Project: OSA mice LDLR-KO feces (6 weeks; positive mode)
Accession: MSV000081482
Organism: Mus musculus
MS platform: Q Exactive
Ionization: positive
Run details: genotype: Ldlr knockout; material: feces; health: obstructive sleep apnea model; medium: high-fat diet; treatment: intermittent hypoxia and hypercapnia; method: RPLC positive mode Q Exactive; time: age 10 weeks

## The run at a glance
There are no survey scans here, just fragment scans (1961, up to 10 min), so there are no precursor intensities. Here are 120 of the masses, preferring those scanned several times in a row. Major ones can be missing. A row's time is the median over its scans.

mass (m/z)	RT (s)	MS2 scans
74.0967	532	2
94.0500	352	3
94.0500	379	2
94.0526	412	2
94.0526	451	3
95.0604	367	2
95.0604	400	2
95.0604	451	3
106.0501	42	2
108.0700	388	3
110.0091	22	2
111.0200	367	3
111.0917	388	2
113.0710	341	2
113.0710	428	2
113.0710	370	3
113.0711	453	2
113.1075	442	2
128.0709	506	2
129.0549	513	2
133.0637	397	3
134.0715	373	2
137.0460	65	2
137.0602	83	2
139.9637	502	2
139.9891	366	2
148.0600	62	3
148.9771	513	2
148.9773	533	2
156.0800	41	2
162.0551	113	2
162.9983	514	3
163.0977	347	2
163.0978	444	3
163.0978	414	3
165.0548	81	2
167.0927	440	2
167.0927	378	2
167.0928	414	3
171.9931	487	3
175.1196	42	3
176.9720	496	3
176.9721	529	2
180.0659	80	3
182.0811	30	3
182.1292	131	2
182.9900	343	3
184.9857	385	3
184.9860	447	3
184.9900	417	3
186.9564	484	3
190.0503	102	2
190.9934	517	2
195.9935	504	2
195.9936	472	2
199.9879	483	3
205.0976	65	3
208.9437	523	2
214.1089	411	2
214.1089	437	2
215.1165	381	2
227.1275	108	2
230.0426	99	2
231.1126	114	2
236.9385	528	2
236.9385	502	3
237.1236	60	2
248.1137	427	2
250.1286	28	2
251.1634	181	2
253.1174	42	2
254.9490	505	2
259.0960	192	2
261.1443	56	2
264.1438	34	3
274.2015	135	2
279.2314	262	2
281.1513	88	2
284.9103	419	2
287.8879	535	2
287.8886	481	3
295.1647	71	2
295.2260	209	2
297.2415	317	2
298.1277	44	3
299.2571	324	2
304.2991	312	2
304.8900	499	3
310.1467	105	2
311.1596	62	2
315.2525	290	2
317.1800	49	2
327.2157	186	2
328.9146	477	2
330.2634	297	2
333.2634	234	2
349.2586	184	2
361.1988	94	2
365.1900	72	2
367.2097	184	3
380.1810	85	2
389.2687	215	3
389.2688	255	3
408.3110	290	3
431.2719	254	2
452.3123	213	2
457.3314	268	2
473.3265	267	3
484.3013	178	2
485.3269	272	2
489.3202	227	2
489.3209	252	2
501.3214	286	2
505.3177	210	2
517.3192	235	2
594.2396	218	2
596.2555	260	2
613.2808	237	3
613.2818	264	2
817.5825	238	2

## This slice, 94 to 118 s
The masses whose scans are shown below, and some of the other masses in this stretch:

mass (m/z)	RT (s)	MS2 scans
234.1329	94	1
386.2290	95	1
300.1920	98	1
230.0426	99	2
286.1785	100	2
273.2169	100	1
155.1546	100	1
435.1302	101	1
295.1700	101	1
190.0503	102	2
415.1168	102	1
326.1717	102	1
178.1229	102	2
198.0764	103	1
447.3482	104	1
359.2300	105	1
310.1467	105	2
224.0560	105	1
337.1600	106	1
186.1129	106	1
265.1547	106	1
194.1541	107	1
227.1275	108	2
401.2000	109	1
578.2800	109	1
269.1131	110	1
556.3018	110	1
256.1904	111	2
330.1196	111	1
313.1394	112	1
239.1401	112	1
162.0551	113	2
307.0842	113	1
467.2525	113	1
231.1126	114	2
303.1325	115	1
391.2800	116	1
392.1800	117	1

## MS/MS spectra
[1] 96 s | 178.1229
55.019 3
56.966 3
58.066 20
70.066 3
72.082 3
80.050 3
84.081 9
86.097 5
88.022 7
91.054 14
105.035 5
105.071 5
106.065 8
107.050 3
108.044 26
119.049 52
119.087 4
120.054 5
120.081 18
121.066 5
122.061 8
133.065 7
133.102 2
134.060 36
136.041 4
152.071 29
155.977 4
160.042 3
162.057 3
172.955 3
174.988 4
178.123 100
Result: The ion is C11H16NO+.
Assigned peaks:
- m/z 55.019 C3H3O+ loss of C8H13N
- m/z 58.066 C3H8N+ loss of C8H8O
- m/z 70.066 C4H8N+ loss of C7H8O
- m/z 72.082 C4H10N+ loss of C7H6O
- m/z 80.050 C5H6N+ loss of C6H10O
- m/z 84.081 C5H10N+ loss of C6H6O
- m/z 86.097 C5H12N+ loss of C6H4O
- m/z 91.054 C7H7+ loss of C4H9NO
- m/z 105.035 C7H5O+ loss of C4H11N
- m/z 105.071 C8H9+ loss of C3H7NO
- m/z 106.065 C7H8N+ loss of C4H8O
- m/z 107.050 C7H7O+ loss of C4H9N
- m/z 108.044 C6H6NO+ loss of C5H10
- m/z 119.049 C8H7O+ loss of C3H9N
- m/z 119.087 C9H11+ loss of C2H5NO
- m/z 120.081 C8H10N+ loss of C3H6O
- m/z 122.061 C7H8NO+ loss of C4H8
- m/z 133.065 C9H9O+ loss of C2H7N
- m/z 133.102 C10H13+ loss of CH3NO
- m/z 134.060 C8H8NO+ loss of C3H8
- m/z 178.123 C11H16NO+ precursor

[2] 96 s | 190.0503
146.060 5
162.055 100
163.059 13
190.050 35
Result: Ion C10H8NO3+, likely [M+H]+ of C10H7NO3; structure open.
Assigned peaks:
- m/z 146.060 C9H8NO+ loss of CO2
- m/z 162.055 C9H8NO2+ loss of CO
- m/z 190.050 C10H8NO3+ precursor
Possible structures for C10H7NO3 [M+H]+ (probability):
- Kynurenic acid, O=C(O)c1cc(=O)c2ccccc2[nH]1 (30%)
- 8-hydroxy-2-quinolinecarboxylic acid, O=C(O)c1ccc2cccc(O)c2n1 (7%)
- other (63%)

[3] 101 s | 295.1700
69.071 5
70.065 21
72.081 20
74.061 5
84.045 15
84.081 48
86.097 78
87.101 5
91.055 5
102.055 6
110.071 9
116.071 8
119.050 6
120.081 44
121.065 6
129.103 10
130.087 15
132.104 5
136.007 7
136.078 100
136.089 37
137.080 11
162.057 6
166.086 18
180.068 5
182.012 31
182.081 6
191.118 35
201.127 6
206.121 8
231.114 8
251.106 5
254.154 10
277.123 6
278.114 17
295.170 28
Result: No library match. No confident formula. By mass alone: 120.081 C8H10N+, 116.071 C5H10NO2+, 102.055 C4H8NO2+, 91.055 C7H7+, 86.097 C5H12N+, 84.081 C5H10N+, 84.045 C4H6NO+, 72.081 C4H10N+, 70.065 C4H8N+. Commonly read as 120.081 (phenylalanine immonium), 86.097 (leucine or isoleucine immonium), 84.081 (lysine or pipecolate immonium), though other structures fit.

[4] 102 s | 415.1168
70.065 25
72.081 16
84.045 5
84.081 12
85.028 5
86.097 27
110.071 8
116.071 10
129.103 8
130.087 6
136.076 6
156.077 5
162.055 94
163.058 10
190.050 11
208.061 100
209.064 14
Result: Ion formula probably C20H19N2O8+.
Assigned peaks:
- m/z 70.065 C4H8N+
- m/z 72.081 C4H10N+
- m/z 84.045 C4H6NO+
- m/z 84.081 C5H10N+
- m/z 85.028 C4H5O2+
- m/z 116.071 C5H10NO2+
- m/z 130.087 C6H12NO2+
- m/z 136.076 C8H10NO+
- m/z 162.055 C9H8NO2+
- m/z 190.050 C10H8NO3+
- m/z 208.061 C10H10NO4+

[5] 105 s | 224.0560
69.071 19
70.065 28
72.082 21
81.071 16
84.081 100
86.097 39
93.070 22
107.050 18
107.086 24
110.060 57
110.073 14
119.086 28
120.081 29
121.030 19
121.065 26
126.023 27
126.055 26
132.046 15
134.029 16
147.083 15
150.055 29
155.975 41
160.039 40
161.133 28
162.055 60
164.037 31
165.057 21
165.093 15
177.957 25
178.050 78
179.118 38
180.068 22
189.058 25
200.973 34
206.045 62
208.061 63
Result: Ion formula probably C10H10NO5+.

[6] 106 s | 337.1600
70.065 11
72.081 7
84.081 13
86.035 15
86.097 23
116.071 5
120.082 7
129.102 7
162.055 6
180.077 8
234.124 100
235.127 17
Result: Reads as metal adduct ion.

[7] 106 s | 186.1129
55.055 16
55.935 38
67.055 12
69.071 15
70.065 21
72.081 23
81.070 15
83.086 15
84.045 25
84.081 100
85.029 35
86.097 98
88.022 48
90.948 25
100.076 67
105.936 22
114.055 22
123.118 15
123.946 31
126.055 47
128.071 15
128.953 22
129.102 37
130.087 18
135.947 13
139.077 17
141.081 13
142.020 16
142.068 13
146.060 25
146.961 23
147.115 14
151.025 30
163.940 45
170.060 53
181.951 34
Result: Ion C9H16NO3+, likely [M+H]+ of C9H15NO3; structure open.

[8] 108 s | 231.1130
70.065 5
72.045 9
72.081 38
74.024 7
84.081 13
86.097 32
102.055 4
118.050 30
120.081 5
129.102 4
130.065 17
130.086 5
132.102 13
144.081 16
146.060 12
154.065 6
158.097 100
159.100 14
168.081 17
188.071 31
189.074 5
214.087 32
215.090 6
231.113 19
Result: Level 3: C13H14N2O2 | [M+H]+ | Tetrahydroharman-3-carboxylic acid or isomer | CC1NC(C(=O)O)Cc2c1[nH]c1ccccc21. (Alkaloids and derivatives / Harmala alkaloids).
Assigned peaks:
- m/z 74.024 C2H4NO2+ loss of C11H11N
- m/z 102.055 C4H8NO2+ loss of C9H7N
- m/z 130.065 C9H8N+ loss of C4H7NO2
- m/z 144.081 C10H10N+ loss of C3H5NO2
- m/z 146.060 C9H8NO+ loss of C4H7NO
- m/z 154.065 C11H8N+ loss of C2H7NO2
- m/z 158.097 C11H12N+ loss of C2H3NO2
- m/z 168.081 C12H10N+ loss of CH5NO2
- m/z 188.071 C11H10NO2+ loss of C2H5N
- m/z 214.087 C13H12NO2+ loss of NH3
- m/z 231.113 C13H15N2O2+ precursor

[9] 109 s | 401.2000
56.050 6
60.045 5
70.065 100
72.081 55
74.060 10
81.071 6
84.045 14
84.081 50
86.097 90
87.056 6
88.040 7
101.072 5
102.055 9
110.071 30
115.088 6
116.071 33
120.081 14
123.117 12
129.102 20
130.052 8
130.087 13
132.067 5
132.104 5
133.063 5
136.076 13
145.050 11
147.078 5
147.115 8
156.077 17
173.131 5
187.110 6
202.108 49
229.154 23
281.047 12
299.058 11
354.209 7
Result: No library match. No confident formula. By mass alone: 123.117 C9H15+, 120.081 C8H10N+, 116.071 C5H10NO2+, 102.055 C4H8NO2+, 101.072 C4H9N2O+, 88.040 C3H6NO2+, 87.056 C3H7N2O+, 86.097 C5H12N+, 84.081 C5H10N+, 84.045 C4H6NO+, 81.071 C6H9+, 74.060 C3H8NO+, 72.081 C4H10N+, 70.065 C4H8N+, 60.045 C2H6NO+, 56.050 C3H6N+. Commonly read as 86.097 (leucine or isoleucine immonium), 84.081 (lysine or pipecolate immonium), 70.065 (proline immonium), though other structures fit.

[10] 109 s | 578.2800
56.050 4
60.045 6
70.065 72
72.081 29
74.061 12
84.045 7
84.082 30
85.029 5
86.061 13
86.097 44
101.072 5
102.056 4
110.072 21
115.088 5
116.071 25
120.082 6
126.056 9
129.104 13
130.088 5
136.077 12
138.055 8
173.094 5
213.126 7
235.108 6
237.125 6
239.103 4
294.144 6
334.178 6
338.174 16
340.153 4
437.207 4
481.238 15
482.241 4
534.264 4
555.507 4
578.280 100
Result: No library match. No confident formula. By mass alone: 126.056 C6H8NO2+, 120.082 C8H10N+, 116.071 C5H10NO2+, 115.088 C5H11N2O+, 102.056 C4H8NO2+, 101.072 C4H9N2O+, 86.097 C5H12N+, 86.061 C4H8NO+, 85.029 C4H5O2+, 84.082 C5H10N+, 84.045 C4H6NO+, 74.061 C3H8NO+, 72.081 C4H10N+, 70.065 C4H8N+, 60.045 C2H6NO+, 56.050 C3H6N+. Commonly read as 86.097 (leucine or isoleucine immonium), 84.082 (lysine or pipecolate immonium), 70.065 (proline immonium), though other structures fit.

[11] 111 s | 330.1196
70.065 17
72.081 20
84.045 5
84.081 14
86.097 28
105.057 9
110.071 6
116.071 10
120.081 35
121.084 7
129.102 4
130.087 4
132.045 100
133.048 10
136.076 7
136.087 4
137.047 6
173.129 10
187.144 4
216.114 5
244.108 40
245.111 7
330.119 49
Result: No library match. Tentative formulas, best first: C11H22N3NaO5P+ 0.10. By mass alone: 120.081 C8H10N+, 116.071 C5H10NO2+, 86.097 C5H12N+, 84.081 C5H10N+, 72.081 C4H10N+, 70.065 C4H8N+. Commonly read as 120.081 (phenylalanine immonium), 86.097 (leucine or isoleucine immonium), 70.065 (proline immonium), though other structures fit.

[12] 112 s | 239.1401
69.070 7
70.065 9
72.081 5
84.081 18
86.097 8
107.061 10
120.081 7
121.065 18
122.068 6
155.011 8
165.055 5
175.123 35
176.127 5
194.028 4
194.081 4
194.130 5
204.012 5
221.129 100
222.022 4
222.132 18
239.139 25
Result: Ion C12H19N2O3+, likely [M+H]+ of C12H18N2O3; structure open. Class: Carboxylic acids and derivatives.
Assigned peaks:
- m/z 69.070 C5H9+ loss of C7H10N2O3
- m/z 70.065 C4H8N+ loss of C8H11NO3
- m/z 72.081 C4H10N+ loss of C8H9NO3
- m/z 84.081 C5H10N+ loss of C7H9NO3
- m/z 86.097 C5H12N+ loss of C7H7NO3
- m/z 107.061 C6H7N2+ loss of C6H12O3
- m/z 120.081 C8H10N+ loss of C4H9NO3
- m/z 121.065 C8H9O+ loss of C4H10N2O2
- m/z 165.055 C9H9O3+ loss of C3H10N2
- m/z 175.123 C11H15N2+ loss of CH2O2 + H2O
- m/z 194.081 C10H12NO3+ loss of C2H7N
- m/z 221.129 C12H17N2O2+ loss of H2O
- m/z 239.139 C12H19N2O3+ precursor

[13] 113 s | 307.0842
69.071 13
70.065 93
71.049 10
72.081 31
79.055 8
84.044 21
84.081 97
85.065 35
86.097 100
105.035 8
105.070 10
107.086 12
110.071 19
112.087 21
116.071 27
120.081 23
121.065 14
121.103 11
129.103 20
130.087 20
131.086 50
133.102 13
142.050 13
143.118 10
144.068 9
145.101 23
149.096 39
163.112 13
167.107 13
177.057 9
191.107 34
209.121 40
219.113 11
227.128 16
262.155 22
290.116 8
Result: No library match. Tentative formulas, best first: C15H16ClN2O3+ 0.19. Precursor loses SO3 to 227.128. By mass alone: 145.101 C11H13+, 142.050 C6H8NO3+, 133.102 C10H13+, 131.086 C10H11+, 120.081 C8H10N+, 116.071 C5H10NO2+, 107.086 C8H11+, 105.070 C8H9+, 86.097 C5H12N+, 84.081 C5H10N+, 84.044 C4H6NO+, 79.055 C6H7+, 72.081 C4H10N+, 70.065 C4H8N+, 69.071 C5H9+. Commonly read as 120.081 (phenylalanine immonium), 86.097 (leucine or isoleucine immonium), 84.081 (lysine or pipecolate immonium), though other structures fit.

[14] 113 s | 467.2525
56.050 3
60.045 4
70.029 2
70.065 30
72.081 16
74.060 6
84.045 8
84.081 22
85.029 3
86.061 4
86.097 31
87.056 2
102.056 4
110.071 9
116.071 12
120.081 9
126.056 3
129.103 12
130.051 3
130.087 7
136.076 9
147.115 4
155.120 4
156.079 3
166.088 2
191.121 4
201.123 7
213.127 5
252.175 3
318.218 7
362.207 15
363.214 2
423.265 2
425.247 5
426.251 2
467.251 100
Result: Ion formula probably C22H35N4O7+.
Assigned peaks:
- m/z 56.050 C3H6N+
- m/z 60.045 C2H6NO+
- m/z 70.029 C3H4NO+
- m/z 70.065 C4H8N+
- m/z 72.081 C4H10N+
- m/z 74.060 C3H8NO+
- m/z 84.045 C4H6NO+
- m/z 84.081 C5H10N+
- m/z 85.029 C4H5O2+
- m/z 86.061 C4H8NO+
- m/z 86.097 C5H12N+
- m/z 87.056 C3H7N2O+
- m/z 102.056 C4H8NO2+
- m/z 110.071 C5H8N3+
- m/z 116.071 C5H10NO2+
- m/z 120.081 C8H10N+
- m/z 129.103 C6H13N2O+
- m/z 130.051 C8H6N2+•
- m/z 130.087 C6H12NO2+
- m/z 136.076 C8H10NO+
- m/z 166.088 C9H12NO2+
- m/z 201.123 C9H17N2O3+
- m/z 213.127 C15H17O+
- m/z 252.175 C18H22N+
- m/z 318.218 C18H28N3O2+ loss of C4H7NO5
- m/z 362.207 C19H28N3O4+ loss of C3H7NO3
- m/z 363.214 C16H31N2O7+ loss of C6H4N2
- m/z 467.251 C22H35N4O7+ precursor

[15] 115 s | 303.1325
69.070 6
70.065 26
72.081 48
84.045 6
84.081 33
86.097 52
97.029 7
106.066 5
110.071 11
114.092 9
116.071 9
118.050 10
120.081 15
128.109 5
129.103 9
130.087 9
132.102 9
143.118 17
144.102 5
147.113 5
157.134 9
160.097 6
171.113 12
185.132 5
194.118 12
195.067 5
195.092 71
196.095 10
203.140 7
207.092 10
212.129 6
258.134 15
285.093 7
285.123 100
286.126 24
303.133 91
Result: Tentatively Aspergillspin B, OCC(O)C(O)CC(O)c1nccc2c1[nH]c1ccccc12 (C16H18N2O4, [M+H]+).
Assigned peaks:
- m/z 69.070 C5H9+
- m/z 70.065 C4H8N+
- m/z 72.081 C4H10N+
- m/z 84.045 C4H6NO+
- m/z 84.081 C5H10N+
- m/z 86.097 C5H12N+
- m/z 97.029 C5H5O2+
- m/z 106.066 C7H8N+ loss of C9H11NO4
- m/z 114.092 C6H12NO+ loss of C10H7NO3
- m/z 116.071 C5H10NO2+ loss of C11H9NO2
- m/z 118.050 C4H8NO3+ loss of C12H11NO
- m/z 120.081 C8H10N+ loss of C8H9NO4
- m/z 129.103 C6H13N2O+ loss of C10H6O3
- m/z 130.087 C6H12NO2+ loss of C10H7NO2
- m/z 132.102 C6H14NO2+ loss of C10H5NO2
- m/z 144.102 C7H14NO2+ loss of C9H5NO2
- m/z 160.097 C7H14NO3+ loss of C9H5NO
- m/z 171.113 C8H15N2O2+ loss of C8H4O2
- m/z 185.132 C14H17+ loss of C2H2N2O4
- m/z 194.118 C11H16NO2+ loss of C5H3NO2
- m/z 195.092 C13H11N2+ loss of C3H8O4
- m/z 207.092 C14H11N2+
- m/z 285.123 C16H17N2O3+ loss of H2O
- m/z 303.133 C16H19N2O4+ precursor
Possible structures for C16H18N2O4 [M+H]+ (probability):
- Aspergillspin B, OCC(O)C(O)CC(O)c1nccc2c1[nH]c1ccccc12 (50%)
- other (50%)

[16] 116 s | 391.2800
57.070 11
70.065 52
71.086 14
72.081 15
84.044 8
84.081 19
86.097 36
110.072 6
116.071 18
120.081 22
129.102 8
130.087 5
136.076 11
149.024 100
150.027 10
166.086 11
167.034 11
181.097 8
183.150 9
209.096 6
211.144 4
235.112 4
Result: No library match. No confident formula. By mass alone: 120.081 C8H10N+, 116.071 C5H10NO2+, 86.097 C5H12N+, 84.081 C5H10N+, 84.044 C4H6NO+, 72.081 C4H10N+, 71.086 C5H11+, 70.065 C4H8N+, 57.070 C4H9+. Commonly read as 120.081 (phenylalanine immonium), 86.097 (leucine or isoleucine immonium), 84.081 (lysine or pipecolate immonium), though other structures fit.

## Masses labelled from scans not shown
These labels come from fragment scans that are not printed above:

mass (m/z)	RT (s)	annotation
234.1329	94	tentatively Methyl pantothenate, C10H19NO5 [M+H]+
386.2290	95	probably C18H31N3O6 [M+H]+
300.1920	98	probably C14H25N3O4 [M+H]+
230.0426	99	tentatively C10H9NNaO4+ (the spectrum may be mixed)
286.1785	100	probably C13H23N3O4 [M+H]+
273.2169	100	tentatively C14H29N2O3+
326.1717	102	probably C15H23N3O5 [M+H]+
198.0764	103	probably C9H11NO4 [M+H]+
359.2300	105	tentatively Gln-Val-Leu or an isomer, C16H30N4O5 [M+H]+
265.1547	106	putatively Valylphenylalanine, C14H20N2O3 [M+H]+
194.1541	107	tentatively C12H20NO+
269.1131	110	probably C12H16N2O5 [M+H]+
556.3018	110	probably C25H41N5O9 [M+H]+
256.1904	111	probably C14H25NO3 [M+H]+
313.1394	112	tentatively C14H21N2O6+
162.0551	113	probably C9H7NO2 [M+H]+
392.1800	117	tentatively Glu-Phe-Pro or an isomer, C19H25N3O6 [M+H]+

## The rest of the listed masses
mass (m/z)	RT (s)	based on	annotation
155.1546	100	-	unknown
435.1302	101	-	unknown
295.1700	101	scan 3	unknown
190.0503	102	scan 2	probably C10H7NO3 [M+H]+
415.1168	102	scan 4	tentatively C20H19N2O8+
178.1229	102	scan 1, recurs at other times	C11H16NO+ (perhaps background, or a peak's tail)
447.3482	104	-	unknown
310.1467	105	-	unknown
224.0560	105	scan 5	tentatively C10H10NO5+
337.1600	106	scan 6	probably a metal adduct ion
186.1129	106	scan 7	probably C9H15NO3 [M+H]+
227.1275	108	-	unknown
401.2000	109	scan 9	unknown
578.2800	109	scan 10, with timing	probably [M+Na]+ of the molecule that gives 556.3018 (C25H41N5O9)
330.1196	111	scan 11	unknown
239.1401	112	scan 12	probably C12H18N2O3 [M+H]+
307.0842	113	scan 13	unknown
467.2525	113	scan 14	tentatively C22H35N4O7+
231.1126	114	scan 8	tentatively Tetrahydroharman-3-carboxylic acid or an isomer, C13H14N2O2 [M+H]+
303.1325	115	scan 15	tentatively Aspergillspin B, C16H18N2O4 [M+H]+
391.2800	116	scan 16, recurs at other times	unknown (perhaps background, or a peak's tail)

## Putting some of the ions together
- At 110 s, 2 masses probably come from one molecule, C25H41N5O9: 556.3018 [M+H]+ and 578.2800 [M+Na]+.